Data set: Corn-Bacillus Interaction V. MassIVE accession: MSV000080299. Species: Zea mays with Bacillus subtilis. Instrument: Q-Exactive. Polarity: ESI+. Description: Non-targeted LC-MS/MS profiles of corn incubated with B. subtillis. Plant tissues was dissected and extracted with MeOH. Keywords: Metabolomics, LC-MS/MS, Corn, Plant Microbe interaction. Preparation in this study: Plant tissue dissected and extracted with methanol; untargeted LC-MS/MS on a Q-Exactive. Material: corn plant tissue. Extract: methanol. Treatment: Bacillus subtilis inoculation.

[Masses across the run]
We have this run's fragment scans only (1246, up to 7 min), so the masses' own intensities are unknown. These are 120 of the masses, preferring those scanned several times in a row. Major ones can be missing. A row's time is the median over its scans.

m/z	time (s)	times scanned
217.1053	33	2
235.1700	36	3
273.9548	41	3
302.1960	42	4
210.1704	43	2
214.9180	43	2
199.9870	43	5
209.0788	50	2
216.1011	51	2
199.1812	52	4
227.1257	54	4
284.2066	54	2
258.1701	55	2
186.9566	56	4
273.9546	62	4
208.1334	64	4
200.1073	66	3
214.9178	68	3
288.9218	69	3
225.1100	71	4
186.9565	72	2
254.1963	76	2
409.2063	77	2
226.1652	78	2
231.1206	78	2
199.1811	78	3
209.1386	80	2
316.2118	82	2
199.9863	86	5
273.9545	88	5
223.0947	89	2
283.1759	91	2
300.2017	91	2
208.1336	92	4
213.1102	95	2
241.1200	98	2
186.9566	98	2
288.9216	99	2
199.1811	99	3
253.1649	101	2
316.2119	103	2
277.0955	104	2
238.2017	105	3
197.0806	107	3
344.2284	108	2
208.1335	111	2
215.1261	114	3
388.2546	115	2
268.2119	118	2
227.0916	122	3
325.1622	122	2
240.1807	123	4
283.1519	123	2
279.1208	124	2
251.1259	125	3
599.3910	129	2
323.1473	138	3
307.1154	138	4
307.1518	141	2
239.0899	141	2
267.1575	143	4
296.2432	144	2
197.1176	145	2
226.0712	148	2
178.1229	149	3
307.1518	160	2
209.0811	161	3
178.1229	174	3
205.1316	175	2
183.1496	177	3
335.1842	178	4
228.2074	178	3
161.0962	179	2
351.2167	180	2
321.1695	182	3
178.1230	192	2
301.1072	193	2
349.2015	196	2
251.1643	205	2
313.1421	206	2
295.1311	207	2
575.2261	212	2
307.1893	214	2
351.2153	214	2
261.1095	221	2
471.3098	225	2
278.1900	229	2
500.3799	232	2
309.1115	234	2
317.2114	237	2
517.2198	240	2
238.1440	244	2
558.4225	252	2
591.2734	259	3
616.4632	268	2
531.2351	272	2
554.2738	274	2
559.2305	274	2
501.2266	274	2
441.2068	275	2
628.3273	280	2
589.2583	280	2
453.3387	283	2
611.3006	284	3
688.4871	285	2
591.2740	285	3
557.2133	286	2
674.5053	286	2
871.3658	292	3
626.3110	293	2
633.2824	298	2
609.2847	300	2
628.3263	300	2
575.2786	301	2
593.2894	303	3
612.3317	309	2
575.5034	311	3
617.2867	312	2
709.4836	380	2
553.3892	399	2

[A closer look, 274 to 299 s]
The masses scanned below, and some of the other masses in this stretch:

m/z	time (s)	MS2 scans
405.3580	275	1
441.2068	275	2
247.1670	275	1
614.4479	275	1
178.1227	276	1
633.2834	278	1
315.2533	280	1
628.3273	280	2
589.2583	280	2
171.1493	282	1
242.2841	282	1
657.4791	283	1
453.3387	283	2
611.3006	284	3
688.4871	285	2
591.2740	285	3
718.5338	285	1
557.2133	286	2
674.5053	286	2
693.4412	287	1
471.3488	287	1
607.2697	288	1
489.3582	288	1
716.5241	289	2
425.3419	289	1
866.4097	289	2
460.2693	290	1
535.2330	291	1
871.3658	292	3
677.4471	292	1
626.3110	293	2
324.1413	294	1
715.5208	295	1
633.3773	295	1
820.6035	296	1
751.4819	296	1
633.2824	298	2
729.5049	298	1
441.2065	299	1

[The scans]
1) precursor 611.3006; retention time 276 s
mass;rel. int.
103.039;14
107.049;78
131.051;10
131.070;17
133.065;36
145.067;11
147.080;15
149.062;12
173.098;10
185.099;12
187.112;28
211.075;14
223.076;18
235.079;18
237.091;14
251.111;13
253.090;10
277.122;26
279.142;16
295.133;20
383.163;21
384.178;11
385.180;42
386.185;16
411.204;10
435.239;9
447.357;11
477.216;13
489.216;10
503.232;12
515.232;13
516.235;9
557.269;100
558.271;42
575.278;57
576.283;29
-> Composition C38H43O7+; not identified further. This ion alone may not settle the call.
Annotated peaks:
  103.039: C4H7O3+
  107.049: C7H7O+
  131.070: C6H11O3+
  133.065: C9H9O+
  147.080: C10H11O+
  187.112: C13H15O+
  211.075: C14H11O2+
  223.076: C15H11O2+
  237.091: C16H13O2+
  277.122: C19H17O2+
  295.133: C19H19O3+
  383.163: C26H23O3+
  385.180: C26H25O3+
  557.269: C38H37O4+ (loss of 3 H2O)
  575.278: C38H39O5+ (loss of 2 H2O)

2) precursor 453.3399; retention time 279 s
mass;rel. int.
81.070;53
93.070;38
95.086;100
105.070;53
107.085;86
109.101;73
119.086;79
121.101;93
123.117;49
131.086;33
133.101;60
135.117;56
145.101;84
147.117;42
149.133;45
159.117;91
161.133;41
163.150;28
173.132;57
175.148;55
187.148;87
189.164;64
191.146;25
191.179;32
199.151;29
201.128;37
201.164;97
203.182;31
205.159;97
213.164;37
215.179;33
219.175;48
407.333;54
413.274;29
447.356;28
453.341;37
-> Tentative formulas, best first: C27H49O3S+ 0.65. Under C27H49O3S+: assigned ions: 219.175 C15H23O+, 215.179 C16H23+, 213.164 C16H21+, 205.159 C14H21O+, 203.182 C12H27S+, 201.164 C15H21+, 201.128 C14H17O+, 199.151 C12H23S+, 191.179 C14H23+, 191.146 C10H23OS+, 189.164 C14H21+, 187.148 C14H19+, 175.148 C13H19+, 173.132 C13H17+, 161.133 C12H17+, 159.117 C12H15+, 149.133 C11H17+, 147.117 C11H15+, 145.101 C11H13+, 135.117 C10H15+, 133.101 C10H13+, 131.086 C10H11+, 123.117 C9H15+, 121.101 C9H13+, 119.086 C9H11+, 109.101 C8H13+, 107.085 C8H11+, 105.070 C8H9+, 95.086 C7H11+, 93.070 C7H9+, 81.070 C6H9+.

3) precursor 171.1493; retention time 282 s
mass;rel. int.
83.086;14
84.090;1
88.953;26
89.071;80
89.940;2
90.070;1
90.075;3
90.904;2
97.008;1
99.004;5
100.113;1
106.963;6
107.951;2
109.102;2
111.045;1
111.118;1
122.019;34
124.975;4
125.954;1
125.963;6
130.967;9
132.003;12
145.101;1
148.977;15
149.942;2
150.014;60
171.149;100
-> Tentative composition C9H19N2O+. This scan alone may not settle the call.

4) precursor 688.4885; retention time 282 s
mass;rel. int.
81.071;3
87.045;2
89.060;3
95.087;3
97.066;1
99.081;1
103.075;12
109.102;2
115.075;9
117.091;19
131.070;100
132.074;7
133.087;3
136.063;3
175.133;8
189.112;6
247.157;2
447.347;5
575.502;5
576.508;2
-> Low-mass fragments fit 131.070 C6H11O3+, 117.091 C6H13O2+, 115.075 C6H11O2+, 103.075 C5H11O2+.

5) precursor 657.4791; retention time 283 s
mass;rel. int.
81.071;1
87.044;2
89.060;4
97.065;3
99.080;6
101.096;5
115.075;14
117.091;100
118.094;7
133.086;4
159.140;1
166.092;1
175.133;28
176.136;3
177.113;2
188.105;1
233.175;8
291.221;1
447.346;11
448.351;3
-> [M+H]+ of C33H68O12, probably PPG (11), CC(O)COC(C)COC(C)COC(C)COC(C)COC(C)COC(C)COC(C)COC(C)COC(C)COC(C)CO. Likely class: Organooxygen compounds.
Annotated peaks:
  89.060: C4H9O2+ (*COC(C)CO)
  99.080: C6H11O+
  101.096: C6H13O+
  115.075: C6H11O2+
  117.091: C6H13O2+
  175.133: C9H19O3+
  233.175: C12H25O4+
Ranked candidates for C33H68O12 [M+H]+:
  PPG (11), CC(O)COC(C)COC(C)COC(C)COC(C)COC(C)COC(C)COC(C)COC(C)COC(C)COC(C)CO (0.88)
  something else (0.12)

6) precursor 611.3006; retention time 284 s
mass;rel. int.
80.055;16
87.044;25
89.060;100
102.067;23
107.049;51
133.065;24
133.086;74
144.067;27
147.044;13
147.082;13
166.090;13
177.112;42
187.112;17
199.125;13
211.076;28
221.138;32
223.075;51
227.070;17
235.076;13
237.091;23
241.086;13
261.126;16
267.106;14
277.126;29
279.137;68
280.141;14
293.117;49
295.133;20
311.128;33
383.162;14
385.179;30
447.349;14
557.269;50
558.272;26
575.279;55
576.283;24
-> Losses from the precursor: 2 H2O to 575.279, 3 H2O to 557.269. Low-mass fragments fit 133.086 C6H13O3+, 107.049 C7H7O+, 89.060 C4H9O2+, 87.044 C4H7O2+. Often a marker: 133.086 (polyethylene glycol unit), 89.060 (polyethylene glycol unit); isomers are possible. Tentative formulas, best first: C30H47N2O9S+ 0.42.

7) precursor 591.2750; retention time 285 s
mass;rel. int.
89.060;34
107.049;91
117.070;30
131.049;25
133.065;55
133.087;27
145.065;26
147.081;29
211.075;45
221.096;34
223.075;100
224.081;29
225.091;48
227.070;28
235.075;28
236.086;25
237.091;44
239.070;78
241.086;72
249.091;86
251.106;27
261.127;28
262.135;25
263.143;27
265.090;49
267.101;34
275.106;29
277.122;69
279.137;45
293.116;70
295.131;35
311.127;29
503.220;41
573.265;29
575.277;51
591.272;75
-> Losses from the precursor: H2O to 573.265. Low-mass fragments fit 117.070 C9H9+, 107.049 C7H7O+, 89.060 C4H9O2+. Often a marker: 89.060 (polyethylene glycol unit); isomers are possible.

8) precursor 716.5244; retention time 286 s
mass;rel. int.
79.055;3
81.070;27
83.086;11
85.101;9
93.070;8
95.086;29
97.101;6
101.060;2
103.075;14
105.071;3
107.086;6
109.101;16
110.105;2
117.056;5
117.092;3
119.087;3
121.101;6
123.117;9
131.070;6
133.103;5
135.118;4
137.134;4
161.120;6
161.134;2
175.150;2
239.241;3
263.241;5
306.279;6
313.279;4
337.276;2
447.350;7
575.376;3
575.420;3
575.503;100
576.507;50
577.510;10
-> PE 34:2, C39H74NO8P, [M+H]+; phosphatidylethanolamine by its class-specific fragments. Sum composition; the individual chains are not resolved.
Annotated peaks:
  81.070: C6H9+
  83.086: C6H11+
  85.101: C6H13+
  93.070: C7H9+
  95.086: C7H11+
  97.101: C7H13+
  103.075: C5H11O2+
  107.086: C8H11+
  109.101: C8H13+
  121.101: C9H13+
  123.117: C9H15+
  131.070: C6H11O3+
  306.279: C20H36NO+
  575.503: C37H67O4+

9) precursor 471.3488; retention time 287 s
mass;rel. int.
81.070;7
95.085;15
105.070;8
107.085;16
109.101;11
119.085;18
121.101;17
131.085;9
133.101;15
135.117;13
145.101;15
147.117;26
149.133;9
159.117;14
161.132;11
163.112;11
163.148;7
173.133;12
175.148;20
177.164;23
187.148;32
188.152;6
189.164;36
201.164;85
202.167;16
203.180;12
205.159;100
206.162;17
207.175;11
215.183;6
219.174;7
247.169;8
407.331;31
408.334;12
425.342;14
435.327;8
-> Composition C30H47O4+; not identified further.
Annotated peaks:
  81.070: C6H9+
  95.085: C7H11+
  105.070: C8H9+
  107.085: C8H11+
  109.101: C8H13+
  119.085: C9H11+
  121.101: C9H13+
  131.085: C10H11+
  133.101: C10H13+
  135.117: C10H15+
  145.101: C11H13+
  147.117: C11H15+
  149.133: C11H17+
  159.117: C12H15+
  161.132: C12H17+
  163.112: C11H15O+
  163.148: C12H19+
  173.133: C13H17+
  175.148: C13H19+
  177.164: C13H21+
  187.148: C14H19+
  189.164: C14H21+
  201.164: C15H21+
  203.180: C15H23+
  205.159: C14H21O+
  207.175: C14H23O+
  219.174: C15H23O+
  247.169: C16H23O2+
  407.331: C29H43O+ (loss of CH2O2 + H2O)
  425.342: C29H45O2+ (loss of CH2O2)
  435.327: C30H43O2+ (loss of 2 H2O)

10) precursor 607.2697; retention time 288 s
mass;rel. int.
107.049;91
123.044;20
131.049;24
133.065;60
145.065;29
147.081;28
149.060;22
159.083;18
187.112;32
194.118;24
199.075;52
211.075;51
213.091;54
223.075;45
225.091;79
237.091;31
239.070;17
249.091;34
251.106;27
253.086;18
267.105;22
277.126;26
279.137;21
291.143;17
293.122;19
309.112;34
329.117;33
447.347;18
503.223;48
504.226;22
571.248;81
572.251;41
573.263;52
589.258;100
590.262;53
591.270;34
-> Losses from the precursor: H2O to 589.258, 2 H2O to 571.248. Tentative formulas, best first: C38H39O7+ 0.89. Top candidate: [M+H]+ of C38H38O7. Under C38H39O7+: peaks explained: 589.258 C38H37O6+, 571.248 C38H35O5+, 503.223 C34H31O4+, 329.117 C22H17O3+, 309.112 C19H17O4+, 253.086 C16H13O3+, 251.106 C17H15O2+, 249.091 C17H13O2+, 239.070 C15H11O3+, 237.091 C16H13O2+, 225.091 C15H13O2+, 223.075 C15H11O2+, 213.091 C14H13O2+, 211.075 C14H11O2+, 199.075 C13H11O2+, 187.112 C13H15O+, 149.060 C9H9O2+, 147.081 C10H11O+, 145.065 C10H9O+, 133.065 C9H9O+, 131.049 C9H7O+, 123.044 C7H7O2+, 107.049 C7H7O+.

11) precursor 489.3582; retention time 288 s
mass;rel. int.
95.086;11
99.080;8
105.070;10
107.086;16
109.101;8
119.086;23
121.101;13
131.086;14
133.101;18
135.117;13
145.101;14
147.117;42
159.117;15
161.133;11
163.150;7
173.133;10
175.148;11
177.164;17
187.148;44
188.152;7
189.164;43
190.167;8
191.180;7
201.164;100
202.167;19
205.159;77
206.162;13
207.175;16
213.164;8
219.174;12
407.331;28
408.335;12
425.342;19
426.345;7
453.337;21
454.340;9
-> Neutral formula C30H48O5 ([M+H]+); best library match euscaphic acid, SMILES CC1CCC2(C(=O)O)CCC3(C)C(=CCC4C5(C)CC(O)C(O)C(C)(C)C5CCC43C)C2C1(C)O. The isomer arjunic acid (CC1(C)CCC2(C(=O)O)CCC3(C)C(=CCC4C5(C)CC(O)C(O)C(C)(C)C5CCC43C)C2C1O) fits about as well.
Annotated peaks:
  105.070: C8H9+
  107.086: C8H11+
  109.101: C8H13+
  119.086: C9H11+
  121.101: C9H13+
  131.086: C10H11+
  133.101: C10H13+
  135.117: C10H15+
  145.101: C11H13+
  147.117: C11H15+
  159.117: C12H15+
  161.133: C12H17+
  173.133: C13H17+
  175.148: C13H19+
  177.164: C13H21+
  187.148: C14H19+
  189.164: C14H21+
  191.180: C14H23+
  201.164: C15H21+
  205.159: C14H21O+
  207.175: C14H23O+
  213.164: C16H21+
  219.174: C15H23O+
  407.331: C29H43O+
  425.342: C29H45O2+ (loss of CH2O2 + H2O)
  453.337: C30H45O3+ (loss of 2 H2O)

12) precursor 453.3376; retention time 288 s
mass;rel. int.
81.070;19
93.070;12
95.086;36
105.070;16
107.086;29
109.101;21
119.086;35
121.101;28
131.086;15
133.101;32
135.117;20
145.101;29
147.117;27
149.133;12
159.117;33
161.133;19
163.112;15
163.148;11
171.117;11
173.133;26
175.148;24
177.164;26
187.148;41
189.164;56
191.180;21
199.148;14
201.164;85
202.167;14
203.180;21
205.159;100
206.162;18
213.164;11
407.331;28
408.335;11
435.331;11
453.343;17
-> Appears at about the same time as scan 11, and the two masses fit one molecule, C30H48O5, as [M+H]+ there and [M+H-2H2O]+ here. So this ion is probably C30H45O3+.
Annotated peaks:
  81.070: C6H9+
  93.070: C7H9+
  95.086: C7H11+
  105.070: C8H9+
  107.086: C8H11+
  109.101: C8H13+
  119.086: C9H11+
  121.101: C9H13+
  131.086: C10H11+
  133.101: C10H13+
  135.117: C10H15+
  145.101: C11H13+
  147.117: C11H15+
  149.133: C11H17+
  159.117: C12H15+
  161.133: C12H17+
  163.112: C11H15O+
  163.148: C12H19+
  171.117: C13H15+
  173.133: C13H17+
  175.148: C13H19+
  177.164: C13H21+
  187.148: C14H19+
  189.164: C14H21+
  191.180: C14H23+
  199.148: C15H19+
  201.164: C15H21+
  203.180: C15H23+
  205.159: C14H21O+
  213.164: C16H21+
  407.331: C29H43O+ (loss of CH2O2)

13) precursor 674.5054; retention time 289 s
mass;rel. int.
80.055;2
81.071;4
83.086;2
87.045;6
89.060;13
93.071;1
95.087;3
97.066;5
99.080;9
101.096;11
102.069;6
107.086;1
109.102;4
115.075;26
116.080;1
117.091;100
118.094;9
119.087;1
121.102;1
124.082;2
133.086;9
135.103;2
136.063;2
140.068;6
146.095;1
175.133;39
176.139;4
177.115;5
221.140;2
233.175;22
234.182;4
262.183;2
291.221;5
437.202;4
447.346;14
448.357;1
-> Elutes with scan 5, and together they fit one molecule, C33H68O12, as [M+H]+ there and [M+NH4]+ here. [M+NH4]+ of C33H68O12; best candidate, uncertain: PPG (11), CC(O)COC(C)COC(C)COC(C)COC(C)COC(C)COC(C)COC(C)COC(C)COC(C)COC(C)CO.
Annotated peaks:
  81.071: C6H9+
  87.045: C4H7O2+
  89.060: C4H9O2+
  99.080: C6H11O+
  101.096: C6H13O+
  115.075: C6H11O2+
  117.091: C6H13O2+
  133.086: C6H13O3+
  175.133: C9H19O3+
  233.175: C12H25O4+
Ranked candidates for C33H68O12 [M+NH4]+:
  PPG (11), CC(O)COC(C)COC(C)COC(C)COC(C)COC(C)COC(C)COC(C)COC(C)COC(C)COC(C)CO (0.53)
  something else (0.47)

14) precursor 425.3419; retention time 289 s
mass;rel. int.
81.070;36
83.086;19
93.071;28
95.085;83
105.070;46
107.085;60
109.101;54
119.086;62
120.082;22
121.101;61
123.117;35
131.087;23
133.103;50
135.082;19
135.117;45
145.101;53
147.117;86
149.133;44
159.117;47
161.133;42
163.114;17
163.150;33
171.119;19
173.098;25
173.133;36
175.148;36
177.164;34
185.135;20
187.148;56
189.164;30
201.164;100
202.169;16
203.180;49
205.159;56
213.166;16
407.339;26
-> The ion is best explained as C29H45O2+.
Annotated peaks:
  81.070: C6H9+
  83.086: C6H11+
  93.071: C7H9+
  95.085: C7H11+
  105.070: C8H9+
  107.085: C8H11+
  109.101: C8H13+
  119.086: C9H11+
  121.101: C9H13+
  123.117: C9H15+
  135.117: C10H15+
  145.101: C11H13+
  147.117: C11H15+
  149.133: C11H17+
  159.117: C12H15+
  161.133: C12H17+
  173.133: C13H17+
  175.148: C13H19+
  177.164: C13H21+
  187.148: C14H19+
  189.164: C14H21+
  201.164: C15H21+
  203.180: C15H23+
  205.159: C14H21O+

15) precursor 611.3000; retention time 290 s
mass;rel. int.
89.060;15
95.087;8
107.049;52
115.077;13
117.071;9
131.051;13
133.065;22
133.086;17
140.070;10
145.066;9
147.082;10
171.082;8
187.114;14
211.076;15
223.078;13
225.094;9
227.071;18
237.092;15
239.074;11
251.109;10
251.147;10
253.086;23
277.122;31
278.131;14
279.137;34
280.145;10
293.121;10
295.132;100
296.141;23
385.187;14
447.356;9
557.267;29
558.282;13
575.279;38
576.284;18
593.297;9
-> Losses from the precursor: 2 H2O to 575.279, 3 H2O to 557.267. Low-mass fragments fit 133.086 C6H13O3+, 107.049 C7H7O+, 89.060 C4H9O2+. Often a marker: 133.086 (polyethylene glycol unit), 89.060 (polyethylene glycol unit); isomers are possible.

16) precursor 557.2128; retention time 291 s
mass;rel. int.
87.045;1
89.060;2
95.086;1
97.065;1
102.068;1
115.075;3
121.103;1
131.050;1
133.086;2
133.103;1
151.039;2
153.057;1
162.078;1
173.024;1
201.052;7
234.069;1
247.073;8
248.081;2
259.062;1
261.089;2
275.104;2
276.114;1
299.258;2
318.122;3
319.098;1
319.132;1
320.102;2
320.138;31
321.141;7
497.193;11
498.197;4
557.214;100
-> Low-mass fragments fit 133.086 C6H13O3+, 115.075 C6H11O2+, 89.060 C4H9O2+.

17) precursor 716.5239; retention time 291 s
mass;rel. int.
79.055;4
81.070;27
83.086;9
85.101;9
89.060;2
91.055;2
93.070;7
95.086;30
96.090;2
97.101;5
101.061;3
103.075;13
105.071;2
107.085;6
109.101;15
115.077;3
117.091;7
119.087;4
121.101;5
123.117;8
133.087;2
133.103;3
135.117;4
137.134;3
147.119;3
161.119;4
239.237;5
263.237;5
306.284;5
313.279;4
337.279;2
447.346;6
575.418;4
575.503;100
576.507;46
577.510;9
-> Composition C36H75O13+; not identified further. What was isolated is the M+1 isotope of that ion.

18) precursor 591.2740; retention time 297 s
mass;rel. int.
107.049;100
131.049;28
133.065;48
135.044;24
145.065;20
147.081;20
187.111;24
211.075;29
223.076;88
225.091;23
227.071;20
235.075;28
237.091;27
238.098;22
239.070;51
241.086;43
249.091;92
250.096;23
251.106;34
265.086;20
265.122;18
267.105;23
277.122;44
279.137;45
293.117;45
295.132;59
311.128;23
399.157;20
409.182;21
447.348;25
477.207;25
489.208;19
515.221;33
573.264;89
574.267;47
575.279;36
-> Losses from the precursor: H2O to 573.264. Tentative formulas, best first: C38H39O6+ 0.76. Under C38H39O6+: fragment formulas: 573.264 C38H37O5+, 515.221 C35H31O4+, 489.208 C33H29O4+, 477.207 C32H29O4+, 311.128 C19H19O4+, 295.132 C19H19O3+, 293.117 C19H17O3+, 279.137 C19H19O2+, 277.122 C19H17O2+, 265.122 C18H17O2+, 265.086 C17H13O3+, 251.106 C17H15O2+, 249.091 C17H13O2+, 241.086 C15H13O3+, 239.070 C15H11O3+, 237.091 C16H13O2+, 235.075 C16H11O2+, 227.071 C14H11O3+, 225.091 C15H13O2+, 223.076 C15H11O2+, 211.075 C14H11O2+, 187.111 C13H15O+, 147.081 C10H11O+, 145.065 C10H9O+, 135.044 C8H7O2+, 133.065 C9H9O+, 131.049 C9H7O+, 107.049 C7H7O+.

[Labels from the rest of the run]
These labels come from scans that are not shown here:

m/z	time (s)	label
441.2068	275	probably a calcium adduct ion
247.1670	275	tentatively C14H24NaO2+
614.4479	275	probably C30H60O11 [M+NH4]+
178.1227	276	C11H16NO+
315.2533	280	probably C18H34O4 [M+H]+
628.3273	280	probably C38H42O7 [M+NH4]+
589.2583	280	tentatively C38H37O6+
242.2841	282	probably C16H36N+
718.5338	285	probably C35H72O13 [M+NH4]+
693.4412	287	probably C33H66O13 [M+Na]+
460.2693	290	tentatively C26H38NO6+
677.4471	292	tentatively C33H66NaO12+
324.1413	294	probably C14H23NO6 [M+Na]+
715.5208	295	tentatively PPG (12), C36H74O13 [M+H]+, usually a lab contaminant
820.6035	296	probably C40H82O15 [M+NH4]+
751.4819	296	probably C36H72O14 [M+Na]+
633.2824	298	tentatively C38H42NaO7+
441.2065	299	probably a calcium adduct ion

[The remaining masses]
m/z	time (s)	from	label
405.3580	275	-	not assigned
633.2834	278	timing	probably [M+Na]+ of the molecule that gives 628.3273 (C38H42O7)
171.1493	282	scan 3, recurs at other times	tentatively C9H19N2O+ (perhaps background, or a peak's tail)
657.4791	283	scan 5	likely PPG (11), C33H68O12 [M+H]+, usually a lab contaminant
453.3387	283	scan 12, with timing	probably [M+H-2H2O]+ of the molecule that gives 489.3582 (putatively euscaphic acid or an isomer)
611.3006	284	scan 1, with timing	probably [M+H]+ of the molecule that gives 628.3273 (C38H42O7)
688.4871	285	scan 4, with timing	probably [M+NH4]+ of the molecule that gives 693.4412 (C33H66O13)
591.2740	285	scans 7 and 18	not assigned
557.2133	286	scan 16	not assigned
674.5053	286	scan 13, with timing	probably [M+NH4]+ of the molecule that gives 657.4791 (likely PPG (11)), usually a lab contaminant
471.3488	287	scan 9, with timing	probably [M+H-H2O]+ of the molecule that gives 489.3582 (putatively euscaphic acid or an isomer)
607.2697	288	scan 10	not assigned
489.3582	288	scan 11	putatively euscaphic acid or an isomer, C30H48O5 [M+H]+
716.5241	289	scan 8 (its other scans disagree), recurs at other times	PE 34:2, C39H74NO8P [M+H]+ (perhaps background, or a peak's tail)
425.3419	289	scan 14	C29H45O2+
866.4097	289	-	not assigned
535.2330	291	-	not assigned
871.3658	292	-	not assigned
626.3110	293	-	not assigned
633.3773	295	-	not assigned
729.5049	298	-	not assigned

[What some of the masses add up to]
- At 280 s, 3 masses probably come from one molecule, C38H42O7: 628.3273 [M+NH4]+, 611.3006 [M+H]+ and 633.2834 [M+Na]+.
- At 283 s, 2 masses probably come from one molecule, likely PPG (11) (C33H68O12), usually a lab contaminant: 657.4791 [M+H]+ and 674.5053 [M+NH4]+.
- At 287 s, 2 masses probably come from one molecule, C33H66O13: 693.4412 [M+Na]+ and 688.4871 [M+NH4]+.
- At 288 s, 3 masses probably come from one molecule, putatively euscaphic acid or an isomer (C30H48O5): 489.3582 [M+H]+, 471.3488 [M+H-H2O]+ and 453.3387 [M+H-2H2O]+.